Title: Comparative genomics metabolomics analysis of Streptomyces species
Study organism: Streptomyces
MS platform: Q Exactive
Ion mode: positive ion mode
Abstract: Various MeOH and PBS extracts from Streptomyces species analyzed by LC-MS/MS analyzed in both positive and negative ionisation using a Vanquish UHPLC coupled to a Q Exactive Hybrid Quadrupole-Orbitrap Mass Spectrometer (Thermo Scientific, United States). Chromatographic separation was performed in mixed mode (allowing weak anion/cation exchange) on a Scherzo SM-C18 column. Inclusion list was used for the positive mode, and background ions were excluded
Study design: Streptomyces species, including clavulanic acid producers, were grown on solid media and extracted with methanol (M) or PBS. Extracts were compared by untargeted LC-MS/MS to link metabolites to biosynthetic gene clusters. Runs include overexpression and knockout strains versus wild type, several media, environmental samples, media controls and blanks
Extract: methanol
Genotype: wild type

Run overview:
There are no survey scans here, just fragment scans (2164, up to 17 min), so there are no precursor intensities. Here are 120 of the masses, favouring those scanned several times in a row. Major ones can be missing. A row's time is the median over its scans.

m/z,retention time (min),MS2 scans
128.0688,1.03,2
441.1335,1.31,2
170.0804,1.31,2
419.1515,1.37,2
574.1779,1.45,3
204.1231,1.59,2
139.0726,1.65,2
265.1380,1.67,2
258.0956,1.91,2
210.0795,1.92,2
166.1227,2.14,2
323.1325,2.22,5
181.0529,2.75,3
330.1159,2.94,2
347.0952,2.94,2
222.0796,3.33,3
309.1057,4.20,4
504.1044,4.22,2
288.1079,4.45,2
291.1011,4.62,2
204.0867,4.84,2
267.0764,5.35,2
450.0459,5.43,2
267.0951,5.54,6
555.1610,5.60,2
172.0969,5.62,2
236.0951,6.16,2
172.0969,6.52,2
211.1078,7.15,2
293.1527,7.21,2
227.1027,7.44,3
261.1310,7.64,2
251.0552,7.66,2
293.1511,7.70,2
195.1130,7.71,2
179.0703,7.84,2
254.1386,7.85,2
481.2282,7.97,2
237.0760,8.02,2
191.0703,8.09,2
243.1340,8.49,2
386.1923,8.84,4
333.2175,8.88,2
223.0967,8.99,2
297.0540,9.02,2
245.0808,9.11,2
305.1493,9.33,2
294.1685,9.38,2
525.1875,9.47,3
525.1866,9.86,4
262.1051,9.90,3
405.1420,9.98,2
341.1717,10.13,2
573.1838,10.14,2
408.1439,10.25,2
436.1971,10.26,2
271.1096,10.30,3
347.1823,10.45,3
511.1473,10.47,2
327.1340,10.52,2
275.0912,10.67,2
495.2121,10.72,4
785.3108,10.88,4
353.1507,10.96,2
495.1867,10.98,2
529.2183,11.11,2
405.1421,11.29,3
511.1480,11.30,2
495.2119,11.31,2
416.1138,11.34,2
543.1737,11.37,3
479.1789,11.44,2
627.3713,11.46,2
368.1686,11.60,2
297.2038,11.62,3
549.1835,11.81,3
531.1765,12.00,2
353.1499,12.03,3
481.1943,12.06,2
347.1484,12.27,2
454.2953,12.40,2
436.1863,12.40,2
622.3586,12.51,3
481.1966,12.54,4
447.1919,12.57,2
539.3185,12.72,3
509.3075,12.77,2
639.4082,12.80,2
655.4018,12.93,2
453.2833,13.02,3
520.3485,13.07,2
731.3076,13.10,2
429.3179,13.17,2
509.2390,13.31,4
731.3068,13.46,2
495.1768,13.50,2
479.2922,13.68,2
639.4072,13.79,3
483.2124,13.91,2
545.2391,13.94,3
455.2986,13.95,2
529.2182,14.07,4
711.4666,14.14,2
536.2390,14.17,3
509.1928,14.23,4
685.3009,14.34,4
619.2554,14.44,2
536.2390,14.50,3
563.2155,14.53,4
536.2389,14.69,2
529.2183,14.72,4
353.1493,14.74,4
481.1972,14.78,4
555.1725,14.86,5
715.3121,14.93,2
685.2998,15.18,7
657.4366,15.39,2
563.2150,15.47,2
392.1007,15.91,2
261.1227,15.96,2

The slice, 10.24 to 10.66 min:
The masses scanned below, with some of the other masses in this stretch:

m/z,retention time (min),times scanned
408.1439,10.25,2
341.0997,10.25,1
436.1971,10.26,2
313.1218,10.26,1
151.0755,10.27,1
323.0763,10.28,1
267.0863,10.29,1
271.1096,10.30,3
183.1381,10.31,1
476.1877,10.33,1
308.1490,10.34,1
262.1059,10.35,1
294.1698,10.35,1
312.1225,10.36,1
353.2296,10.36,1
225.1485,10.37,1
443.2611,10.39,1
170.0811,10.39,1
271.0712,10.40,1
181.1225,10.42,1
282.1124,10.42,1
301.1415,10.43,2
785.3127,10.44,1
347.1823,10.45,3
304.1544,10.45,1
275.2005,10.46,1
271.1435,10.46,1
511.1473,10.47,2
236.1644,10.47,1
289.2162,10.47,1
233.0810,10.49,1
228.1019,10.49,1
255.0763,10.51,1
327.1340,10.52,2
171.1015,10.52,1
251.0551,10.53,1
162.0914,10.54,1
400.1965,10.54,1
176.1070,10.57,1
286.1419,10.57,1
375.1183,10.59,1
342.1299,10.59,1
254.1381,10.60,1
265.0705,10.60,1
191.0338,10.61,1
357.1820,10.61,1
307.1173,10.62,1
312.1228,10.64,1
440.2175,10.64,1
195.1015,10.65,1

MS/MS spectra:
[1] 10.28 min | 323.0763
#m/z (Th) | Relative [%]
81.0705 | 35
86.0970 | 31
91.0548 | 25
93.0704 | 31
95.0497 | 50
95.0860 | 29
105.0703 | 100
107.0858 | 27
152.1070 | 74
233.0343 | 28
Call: By mass alone: 107.0858 C8H11+, 105.0703 C8H9+, 95.0860 C7H11+, 95.0497 C6H7O+, 93.0704 C7H9+, 91.0548 C7H7+, 86.0970 C5H12N+, 81.0705 C6H9+.

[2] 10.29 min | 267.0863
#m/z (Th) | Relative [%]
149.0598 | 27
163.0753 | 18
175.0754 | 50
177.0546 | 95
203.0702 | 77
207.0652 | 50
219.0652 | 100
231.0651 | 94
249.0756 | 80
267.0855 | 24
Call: The ion is C13H15O6+.
Fragment ions: 149.0598 C9H9O2+ (loss of C4H6O4); 163.0753 C10H11O2+ (loss of C3H4O4); 175.0754 C11H11O2+ (loss of C2H4O4); 177.0546 C10H9O3+ (loss of C3H6O3); 203.0702 C12H11O3+ (loss of CH2O2 + H2O); 207.0652 C11H11O4+ (loss of C2H4O2); 219.0652 C12H11O4+ (loss of CH4O2); 231.0651 C13H11O4+ (loss of 2 H2O); 249.0756 C13H13O5+ (loss of H2O); 267.0855 C13H15O6+ (precursor)

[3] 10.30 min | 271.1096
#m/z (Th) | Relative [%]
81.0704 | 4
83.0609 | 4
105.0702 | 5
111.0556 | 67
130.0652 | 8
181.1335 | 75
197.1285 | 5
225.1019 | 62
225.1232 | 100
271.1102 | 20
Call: Ion formula probably C13H20O4P+. This spectrum alone may not be enough to confirm it. Much of the strong signal is not assigned to this ion.

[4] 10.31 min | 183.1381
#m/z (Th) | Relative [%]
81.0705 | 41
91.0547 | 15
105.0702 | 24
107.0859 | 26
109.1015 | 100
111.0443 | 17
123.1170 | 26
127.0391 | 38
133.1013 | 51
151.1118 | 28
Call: Ion C11H19O2+, likely [M+H]+ of C11H18O2; structure open.
Fragment ions: 81.0705 C6H9+ (loss of C5H10O2); 91.0547 C7H7+; 105.0702 C8H9+; 107.0859 C8H11+ (loss of C3H8O2); 109.1015 C8H13+ (loss of C3H6O2); 111.0443 C6H7O2+ (loss of C5H12); 123.1170 C9H15+ (loss of C2H4O2); 133.1013 C10H13+; 151.1118 C10H15O+ (loss of CH4O)

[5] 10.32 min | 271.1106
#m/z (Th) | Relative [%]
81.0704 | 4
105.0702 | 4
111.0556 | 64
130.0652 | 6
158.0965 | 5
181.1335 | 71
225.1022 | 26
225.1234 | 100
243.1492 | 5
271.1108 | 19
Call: Tentative formulas, best first: C12H19N2O3S+, score 0.60. If right, neutral C12H18N2O3S, [M+H]+. Under C12H19N2O3S+: assigned product ions: 225.1234 C11H17N2O3+, 181.1335 C10H17N2O+, 158.0965 C11H12N+, 130.0652 C9H8N+, 111.0556 C5H7N2O+, 105.0702 C8H9+, 81.0704 C6H9+.

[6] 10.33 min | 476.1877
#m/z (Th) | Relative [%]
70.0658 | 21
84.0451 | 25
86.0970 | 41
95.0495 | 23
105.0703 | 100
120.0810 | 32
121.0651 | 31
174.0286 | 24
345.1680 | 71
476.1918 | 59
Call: Ion C22H31NNaO9+, likely [M+Na]+ of C22H31NO9; structure open. A better scan would help confirm this.
Fragment ions: 70.0658 C4H8N+; 84.0451 C4H6NO+; 86.0970 C5H12N+; 95.0495 C6H7O+; 105.0703 C8H9+; 120.0810 C8H10N+; 121.0651 C8H9O+; 174.0286 C8H7NaO3+•; 345.1680 C18H26NaO5+ (loss of C4H5NO4); 476.1918 C22H31NNaO9+ (precursor)

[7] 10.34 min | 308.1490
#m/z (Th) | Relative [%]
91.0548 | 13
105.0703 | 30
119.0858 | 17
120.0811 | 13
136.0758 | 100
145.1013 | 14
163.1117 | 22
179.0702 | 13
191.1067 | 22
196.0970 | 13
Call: Ion C16H22NO5+, likely [M+H]+ of C16H21NO5; structure open. Class: Carboxylic acids and derivatives.
Fragment ions: 91.0548 C7H7+; 105.0703 C8H9+; 119.0858 C9H11+ (loss of C7H11NO5); 120.0811 C8H10N+ (loss of C8H12O5); 136.0758 C8H10NO+ (loss of C8H12O4); 145.1013 C11H13+ (loss of C5H9NO5); 163.1117 C11H15O+ (loss of C5H7NO4); 179.0702 C10H11O3+ (loss of C6H11NO2); 191.1067 C12H15O2+ (loss of C4H7NO3); 196.0970 C10H14NO3+ (loss of C6H8O2)

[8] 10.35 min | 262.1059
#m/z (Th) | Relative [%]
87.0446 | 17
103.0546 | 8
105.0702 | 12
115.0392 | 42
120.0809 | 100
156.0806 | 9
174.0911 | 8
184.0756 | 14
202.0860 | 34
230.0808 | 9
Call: Losses from the precursor: C2H4O2 to 202.0860. By mass alone: 120.0809 C8H10N+, 115.0392 C5H7O3+, 105.0702 C8H9+, 103.0546 C8H7+, 87.0446 C4H7O2+.

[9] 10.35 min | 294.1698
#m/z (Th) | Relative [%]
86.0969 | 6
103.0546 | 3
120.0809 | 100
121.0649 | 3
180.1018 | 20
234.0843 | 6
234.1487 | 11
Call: The ion is C16H24NO4+. Class: Carboxylic acids and derivatives.
Fragment ions: 86.0969 C5H12N+; 120.0809 C8H10N+ (loss of C8H14O4); 180.1018 C10H14NO2+ (loss of C6H10O2); 234.1487 C14H20NO2+ (loss of C2H4O2)

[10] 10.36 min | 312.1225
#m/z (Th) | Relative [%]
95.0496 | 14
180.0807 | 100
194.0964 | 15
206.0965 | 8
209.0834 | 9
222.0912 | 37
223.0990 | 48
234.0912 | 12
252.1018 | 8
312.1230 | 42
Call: Ion C18H18NO4+, likely [M+H]+ of C18H17NO4; structure open.
Fragment ions: 95.0496 C6H7O+; 180.0807 C13H10N+ (loss of C5H8O4); 194.0964 C14H12N+ (loss of C4H6O4); 206.0965 C15H12N+ (loss of C3H6O4); 222.0912 C15H12NO+ (loss of C3H6O3); 223.0990 C15H13NO+•; 234.0912 C16H12NO+ (loss of C2H6O3); 252.1018 C16H14NO2+ (loss of C2H4O2); 312.1230 C18H18NO4+ (precursor)

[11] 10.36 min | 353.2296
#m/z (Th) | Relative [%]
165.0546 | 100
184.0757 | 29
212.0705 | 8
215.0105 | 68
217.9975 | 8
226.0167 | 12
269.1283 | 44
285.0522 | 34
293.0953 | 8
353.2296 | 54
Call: Unknown.

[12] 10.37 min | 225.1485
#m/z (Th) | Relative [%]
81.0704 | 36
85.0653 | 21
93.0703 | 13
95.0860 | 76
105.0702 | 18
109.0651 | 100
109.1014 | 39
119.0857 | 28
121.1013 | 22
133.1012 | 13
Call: Ion C13H21O3+, likely [M+H]+ of C13H20O3; structure open.
Fragment ions: 81.0704 C6H9+ (loss of C7H12O3); 85.0653 C5H9O+ (loss of C8H12O2); 93.0703 C7H9+ (loss of C6H12O3); 95.0860 C7H11+ (loss of C6H10O3); 105.0702 C8H9+ (loss of C5H12O3); 109.0651 C7H9O+ (loss of C6H12O2); 109.1014 C8H13+ (loss of C5H8O3); 119.0857 C9H11+ (loss of C4H10O3); 121.1013 C9H13+ (loss of C4H8O3); 133.1012 C10H13+ (loss of C3H8O3)

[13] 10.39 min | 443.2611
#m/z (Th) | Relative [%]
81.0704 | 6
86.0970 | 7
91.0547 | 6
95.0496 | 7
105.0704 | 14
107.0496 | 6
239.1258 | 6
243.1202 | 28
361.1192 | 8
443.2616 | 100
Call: By mass alone: 107.0496 C7H7O+, 105.0704 C8H9+, 95.0496 C6H7O+, 91.0547 C7H7+, 86.0970 C5H12N+, 81.0704 C6H9+.

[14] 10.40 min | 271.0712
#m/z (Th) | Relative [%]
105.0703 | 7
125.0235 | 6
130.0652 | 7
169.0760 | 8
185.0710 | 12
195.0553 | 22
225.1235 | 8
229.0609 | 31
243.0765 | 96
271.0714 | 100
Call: Ion C14H11N2O4+, likely [M+H]+ of C14H10N2O4; structure open.
Fragment ions: 125.0235 C6H5O3+ (loss of C8H6N2O); 130.0652 C9H8N+ (loss of C5H3NO4); 169.0760 C11H9N2+ (loss of C3H2O4); 185.0710 C11H9N2O+ (loss of C3H2O3); 195.0553 C12H7N2O+ (loss of C2H4O3); 229.0609 C12H9N2O3+ (loss of C2H2O); 243.0765 C13H11N2O3+ (loss of CO); 271.0714 C14H11N2O4+ (precursor)
Structure candidates for C14H10N2O4 [M+H]+, most likely first: O=C(O)c1cc2c([nH]c3ccccc32)c(C(=O)CO)n1 (in silico): 21%; none of these: 79%

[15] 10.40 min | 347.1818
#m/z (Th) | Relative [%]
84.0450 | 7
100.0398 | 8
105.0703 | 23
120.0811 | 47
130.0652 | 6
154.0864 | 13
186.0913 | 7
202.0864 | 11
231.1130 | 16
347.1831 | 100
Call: By mass alone: 154.0864 C8H12NO2+, 130.0652 C9H8N+, 120.0811 C8H10N+, 105.0703 C8H9+, 100.0398 C4H6NO2+, 84.0450 C4H6NO+. Tentative formulas, best first: C15H27N2O7+, score 0.31.

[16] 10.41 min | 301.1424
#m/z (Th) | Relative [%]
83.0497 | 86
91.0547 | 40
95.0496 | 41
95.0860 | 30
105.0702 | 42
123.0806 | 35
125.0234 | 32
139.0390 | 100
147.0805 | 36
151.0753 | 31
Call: By mass alone: 147.0805 C10H11O+, 139.0390 C7H7O3+, 125.0234 C6H5O3+, 123.0806 C8H11O+, 105.0702 C8H9+, 95.0860 C7H11+, 95.0496 C6H7O+, 91.0547 C7H7+, 83.0497 C5H7O+.

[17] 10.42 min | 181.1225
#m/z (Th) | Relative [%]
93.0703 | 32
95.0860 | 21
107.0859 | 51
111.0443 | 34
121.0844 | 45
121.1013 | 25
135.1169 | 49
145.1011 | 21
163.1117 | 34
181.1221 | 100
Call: Losses from the precursor: H2O to 163.1117, 2 H2O to 145.1011, CH2O2 to 135.1169, C2H4O2 to 121.1013. By mass alone: 135.1169 C10H15+, 121.1013 C9H13+, 111.0443 C6H7O2+, 107.0859 C8H11+, 95.0860 C7H11+, 93.0703 C7H9+.

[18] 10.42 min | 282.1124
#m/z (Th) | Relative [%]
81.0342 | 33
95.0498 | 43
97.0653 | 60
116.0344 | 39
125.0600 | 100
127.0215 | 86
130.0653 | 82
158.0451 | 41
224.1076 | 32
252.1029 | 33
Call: Losses from the precursor: CH2O to 252.1029. By mass alone: 130.0653 C9H8N+, 116.0344 C4H6NO3+, 97.0653 C6H9O+, 95.0498 C6H7O+.

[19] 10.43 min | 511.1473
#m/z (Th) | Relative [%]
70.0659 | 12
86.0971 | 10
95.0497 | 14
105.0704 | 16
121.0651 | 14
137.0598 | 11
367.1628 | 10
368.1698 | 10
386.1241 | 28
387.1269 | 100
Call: By mass alone: 121.0651 C8H9O+, 105.0704 C8H9+, 95.0497 C6H7O+, 86.0971 C5H12N+.

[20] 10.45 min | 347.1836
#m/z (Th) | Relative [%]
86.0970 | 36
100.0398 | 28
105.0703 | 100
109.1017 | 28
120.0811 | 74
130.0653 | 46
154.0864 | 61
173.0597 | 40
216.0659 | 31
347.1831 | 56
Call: By mass alone: 154.0864 C8H12NO2+, 130.0653 C9H8N+, 120.0811 C8H10N+, 109.1017 C8H13+, 105.0703 C8H9+, 100.0398 C4H6NO2+, 86.0970 C5H12N+.

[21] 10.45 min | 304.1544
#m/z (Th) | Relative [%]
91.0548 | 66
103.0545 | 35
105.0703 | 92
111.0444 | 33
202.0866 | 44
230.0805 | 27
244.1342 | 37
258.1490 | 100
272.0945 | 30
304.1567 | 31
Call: Ion C17H22NO4+, likely [M+H]+ of C17H21NO4; structure open.
Fragment ions: 91.0548 C7H7+; 103.0545 C8H7+; 105.0703 C8H9+ (loss of C9H13NO4); 111.0444 C6H7O2+ (loss of C11H15NO2); 202.0866 C12H12NO2+ (loss of C5H10O2); 244.1342 C15H18NO2+ (loss of C2H4O2); 258.1490 C16H20NO2+ (loss of CH2O2); 304.1567 C17H22NO4+ (precursor)

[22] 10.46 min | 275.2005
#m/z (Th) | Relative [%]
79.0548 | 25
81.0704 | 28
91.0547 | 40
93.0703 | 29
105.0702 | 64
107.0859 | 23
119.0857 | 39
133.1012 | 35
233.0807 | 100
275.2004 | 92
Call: The ion is C18H27O2+. Class: Fatty Acyls.
Fragment ions: 79.0548 C6H7+ (loss of C12H20O2); 81.0704 C6H9+ (loss of C12H18O2); 91.0547 C7H7+ (loss of C11H20O2); 93.0703 C7H9+ (loss of C11H18O2); 105.0702 C8H9+ (loss of C10H18O2); 107.0859 C8H11+ (loss of C10H16O2); 119.0857 C9H11+ (loss of C9H16O2); 133.1012 C10H13+ (loss of C8H14O2); 275.2004 C18H27O2+ (precursor)

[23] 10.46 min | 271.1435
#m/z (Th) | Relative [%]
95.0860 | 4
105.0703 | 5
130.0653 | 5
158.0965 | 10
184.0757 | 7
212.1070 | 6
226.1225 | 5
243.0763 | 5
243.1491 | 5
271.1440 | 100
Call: Losses from the precursor: CO to 243.1491, CH3NO to 226.1225. Tentative formulas, best first: C16H19N2O2+, score 0.65. If right, neutral C16H18N2O2, [M+H]+. Under C16H19N2O2+: peaks explained: 243.1491 C15H19N2O+, 226.1225 C15H16NO+, 212.1070 C14H14NO+, 184.0757 C12H10NO+, 158.0965 C11H12N+, 130.0653 C9H8N+, 105.0703 C8H9+, 95.0860 C7H11+.

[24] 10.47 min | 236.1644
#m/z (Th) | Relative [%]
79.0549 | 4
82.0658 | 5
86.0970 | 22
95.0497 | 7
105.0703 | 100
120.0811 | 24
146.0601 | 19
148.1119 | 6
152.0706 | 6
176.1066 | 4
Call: Ion C14H22NO2+, likely [M+H]+ of C14H21NO2; structure open. Class: Carboxylic acids and derivatives.
Fragment ions: 79.0549 C6H7+ (loss of C8H15NO2); 82.0658 C5H8N+ (loss of C9H14O2); 86.0970 C5H12N+ (loss of C9H10O2); 95.0497 C6H7O+ (loss of C8H15NO); 105.0703 C8H9+ (loss of C6H13NO2); 120.0811 C8H10N+ (loss of C6H12O2); 148.1119 C10H14N+ (loss of C4H8O2); 152.0706 C8H10NO2+ (loss of C6H12); 176.1066 C11H14NO+ (loss of C3H8O)

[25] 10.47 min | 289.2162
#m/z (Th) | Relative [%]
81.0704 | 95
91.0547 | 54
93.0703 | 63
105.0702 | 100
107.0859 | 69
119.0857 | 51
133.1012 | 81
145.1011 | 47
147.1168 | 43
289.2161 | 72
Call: The ion is C19H29O2+.
Fragment ions: 81.0704 C6H9+; 91.0547 C7H7+ (loss of C12H22O2); 93.0703 C7H9+ (loss of C12H20O2); 105.0702 C8H9+ (loss of C11H20O2); 107.0859 C8H11+ (loss of C11H18O2); 119.0857 C9H11+ (loss of C10H18O2); 133.1012 C10H13+ (loss of C9H16O2); 145.1011 C11H13+ (loss of C8H16O2); 147.1168 C11H15+ (loss of C8H14O2); 289.2161 C19H29O2+ (precursor)

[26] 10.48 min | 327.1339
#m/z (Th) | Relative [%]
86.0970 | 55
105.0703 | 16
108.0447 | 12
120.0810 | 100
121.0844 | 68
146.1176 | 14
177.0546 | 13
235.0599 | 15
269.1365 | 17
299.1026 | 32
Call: Losses from the precursor: C2H4 to 299.1026. By mass alone: 146.1176 C7H16NO2+, 120.0810 C8H10N+, 108.0447 C6H6NO+, 105.0703 C8H9+, 86.0970 C5H12N+.

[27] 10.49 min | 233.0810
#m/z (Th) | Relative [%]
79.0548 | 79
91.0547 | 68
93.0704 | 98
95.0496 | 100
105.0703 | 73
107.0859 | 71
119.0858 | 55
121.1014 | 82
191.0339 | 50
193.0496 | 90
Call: The ion is C13H13O4+.
Fragment ions: 79.0548 C6H7+ (loss of C7H6O4); 91.0547 C7H7+ (loss of C6H6O4); 93.0704 C7H9+ (loss of C6H4O4); 95.0496 C6H7O+ (loss of C7H6O3); 105.0703 C8H9+ (loss of C5H4O4); 119.0858 C9H11+ (loss of C4H2O4); 191.0339 C10H7O4+ (loss of C3H6); 193.0496 C10H9O4+ (loss of C3H4)

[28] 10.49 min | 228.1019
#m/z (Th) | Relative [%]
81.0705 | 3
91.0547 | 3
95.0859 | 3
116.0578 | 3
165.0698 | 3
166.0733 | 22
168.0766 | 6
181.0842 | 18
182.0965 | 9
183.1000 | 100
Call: Ion formula probably C14H14NO2+. This spectrum alone may not be enough to confirm it. Much of the strong signal is not assigned to this ion.

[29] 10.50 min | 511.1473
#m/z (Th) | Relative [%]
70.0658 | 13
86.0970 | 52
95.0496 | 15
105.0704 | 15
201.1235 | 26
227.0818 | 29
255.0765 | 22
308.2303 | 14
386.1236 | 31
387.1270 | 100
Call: By mass alone: 105.0704 C8H9+, 95.0496 C6H7O+, 86.0970 C5H12N+.

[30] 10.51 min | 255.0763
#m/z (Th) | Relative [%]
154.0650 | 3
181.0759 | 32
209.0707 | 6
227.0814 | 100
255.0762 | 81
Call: Ion C14H11N2O3+, likely [M+H]+ of C14H10N2O3; structure open.
Fragment ions: 181.0759 C12H9N2+ (loss of C2H2O3); 209.0707 C13H9N2O+ (loss of CH2O2); 227.0814 C13H11N2O2+ (loss of CO); 255.0762 C14H11N2O3+ (precursor)
Structure candidates for C14H10N2O3 [M+H]+, most likely first: 9H-Pyrido(3,4-b)indole-3-carboxylic acid, 1-acetyl-, CC(=O)c1nc(C(=O)O)cc2c1[nH]c1ccccc12: 15%; O=C(O)c1cc2c([nH]c3ccccc32)c(C=CO)n1 (in silico): 5%; 5-methyl-4-oxo-1H-1,10-phenanthroline-2-carboxylic acid, Cc1cc2cccnc2c2[nH]c(C(=O)O)cc(=O)c12: 3%; none of these: 77%

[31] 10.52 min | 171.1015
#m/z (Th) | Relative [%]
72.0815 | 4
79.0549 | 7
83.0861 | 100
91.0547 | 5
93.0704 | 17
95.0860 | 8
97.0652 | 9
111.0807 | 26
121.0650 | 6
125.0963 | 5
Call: The ion is C9H15O3+.
Fragment ions: 79.0549 C6H7+ (loss of C3H8O3); 83.0861 C6H11+ (loss of C3H4O3); 91.0547 C7H7+; 93.0704 C7H9+ (loss of C2H6O3); 95.0860 C7H11+ (loss of C2H4O3); 97.0652 C6H9O+ (loss of C3H6O2); 111.0807 C7H11O+ (loss of C2H4O2); 121.0650 C8H9O+; 125.0963 C8H13O+ (loss of CH2O2)

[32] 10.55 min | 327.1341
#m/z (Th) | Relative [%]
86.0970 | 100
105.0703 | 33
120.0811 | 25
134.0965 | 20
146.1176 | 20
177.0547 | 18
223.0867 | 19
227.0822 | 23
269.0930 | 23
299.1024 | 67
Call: Losses from the precursor: C2H4 to 299.1024. By mass alone: 146.1176 C7H16NO2+, 134.0965 C9H12N+, 120.0811 C8H10N+, 105.0703 C8H9+, 86.0970 C5H12N+.

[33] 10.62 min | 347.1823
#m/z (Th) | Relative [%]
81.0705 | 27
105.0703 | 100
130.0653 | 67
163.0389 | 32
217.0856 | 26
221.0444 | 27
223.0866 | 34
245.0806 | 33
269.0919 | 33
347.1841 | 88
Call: Ion formula probably C18H28NaO5+. A better scan would help confirm this.
Fragment ions: 81.0705 C6H9+; 105.0703 C8H9+; 163.0389 C9H7O3+; 347.1841 C18H28NaO5+ (precursor)

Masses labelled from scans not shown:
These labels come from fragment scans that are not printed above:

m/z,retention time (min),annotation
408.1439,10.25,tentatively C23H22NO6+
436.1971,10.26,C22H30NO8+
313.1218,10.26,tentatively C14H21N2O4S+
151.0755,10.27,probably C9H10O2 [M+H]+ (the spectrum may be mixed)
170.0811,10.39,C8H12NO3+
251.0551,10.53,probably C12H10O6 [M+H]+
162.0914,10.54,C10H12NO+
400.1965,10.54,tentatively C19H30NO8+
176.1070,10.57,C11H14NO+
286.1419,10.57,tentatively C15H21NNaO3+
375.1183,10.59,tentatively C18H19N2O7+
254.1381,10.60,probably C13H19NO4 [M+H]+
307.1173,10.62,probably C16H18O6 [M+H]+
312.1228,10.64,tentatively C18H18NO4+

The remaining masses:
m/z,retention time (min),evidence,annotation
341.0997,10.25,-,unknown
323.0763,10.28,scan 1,unknown
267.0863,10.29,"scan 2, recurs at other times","C13H15O6+ (perhaps background, or a peak's tail)"
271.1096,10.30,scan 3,tentatively C13H20O4P+ (the spectrum may be mixed)
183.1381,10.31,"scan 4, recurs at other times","probably C11H18O2 [M+H]+ (perhaps background, or a peak's tail)"
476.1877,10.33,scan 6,probably C22H31NO9 [M+Na]+
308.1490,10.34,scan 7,probably C16H21NO5 [M+H]+
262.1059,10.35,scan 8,unknown
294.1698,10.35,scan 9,C16H24NO4+
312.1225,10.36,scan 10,probably C18H17NO4 [M+H]+
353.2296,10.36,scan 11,unknown
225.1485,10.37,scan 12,probably C13H20O3 [M+H]+
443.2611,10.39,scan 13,unknown
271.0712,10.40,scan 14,probably C14H10N2O4 [M+H]+
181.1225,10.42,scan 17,unknown
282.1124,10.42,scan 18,unknown
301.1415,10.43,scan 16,unknown
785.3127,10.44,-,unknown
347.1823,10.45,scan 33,tentatively C18H28NaO5+
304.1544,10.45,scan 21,probably C17H21NO4 [M+H]+
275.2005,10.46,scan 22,C18H27O2+
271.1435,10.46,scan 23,unknown
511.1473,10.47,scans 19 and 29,unknown
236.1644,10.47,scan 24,probably C14H21NO2 [M+H]+
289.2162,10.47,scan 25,C19H29O2+
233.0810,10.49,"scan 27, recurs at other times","C13H13O4+ (perhaps background, or a peak's tail)"
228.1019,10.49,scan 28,tentatively C14H14NO2+ (the spectrum may be mixed)
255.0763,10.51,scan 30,probably C14H10N2O3 [M+H]+
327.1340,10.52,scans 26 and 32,unknown
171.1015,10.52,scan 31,C9H15O3+
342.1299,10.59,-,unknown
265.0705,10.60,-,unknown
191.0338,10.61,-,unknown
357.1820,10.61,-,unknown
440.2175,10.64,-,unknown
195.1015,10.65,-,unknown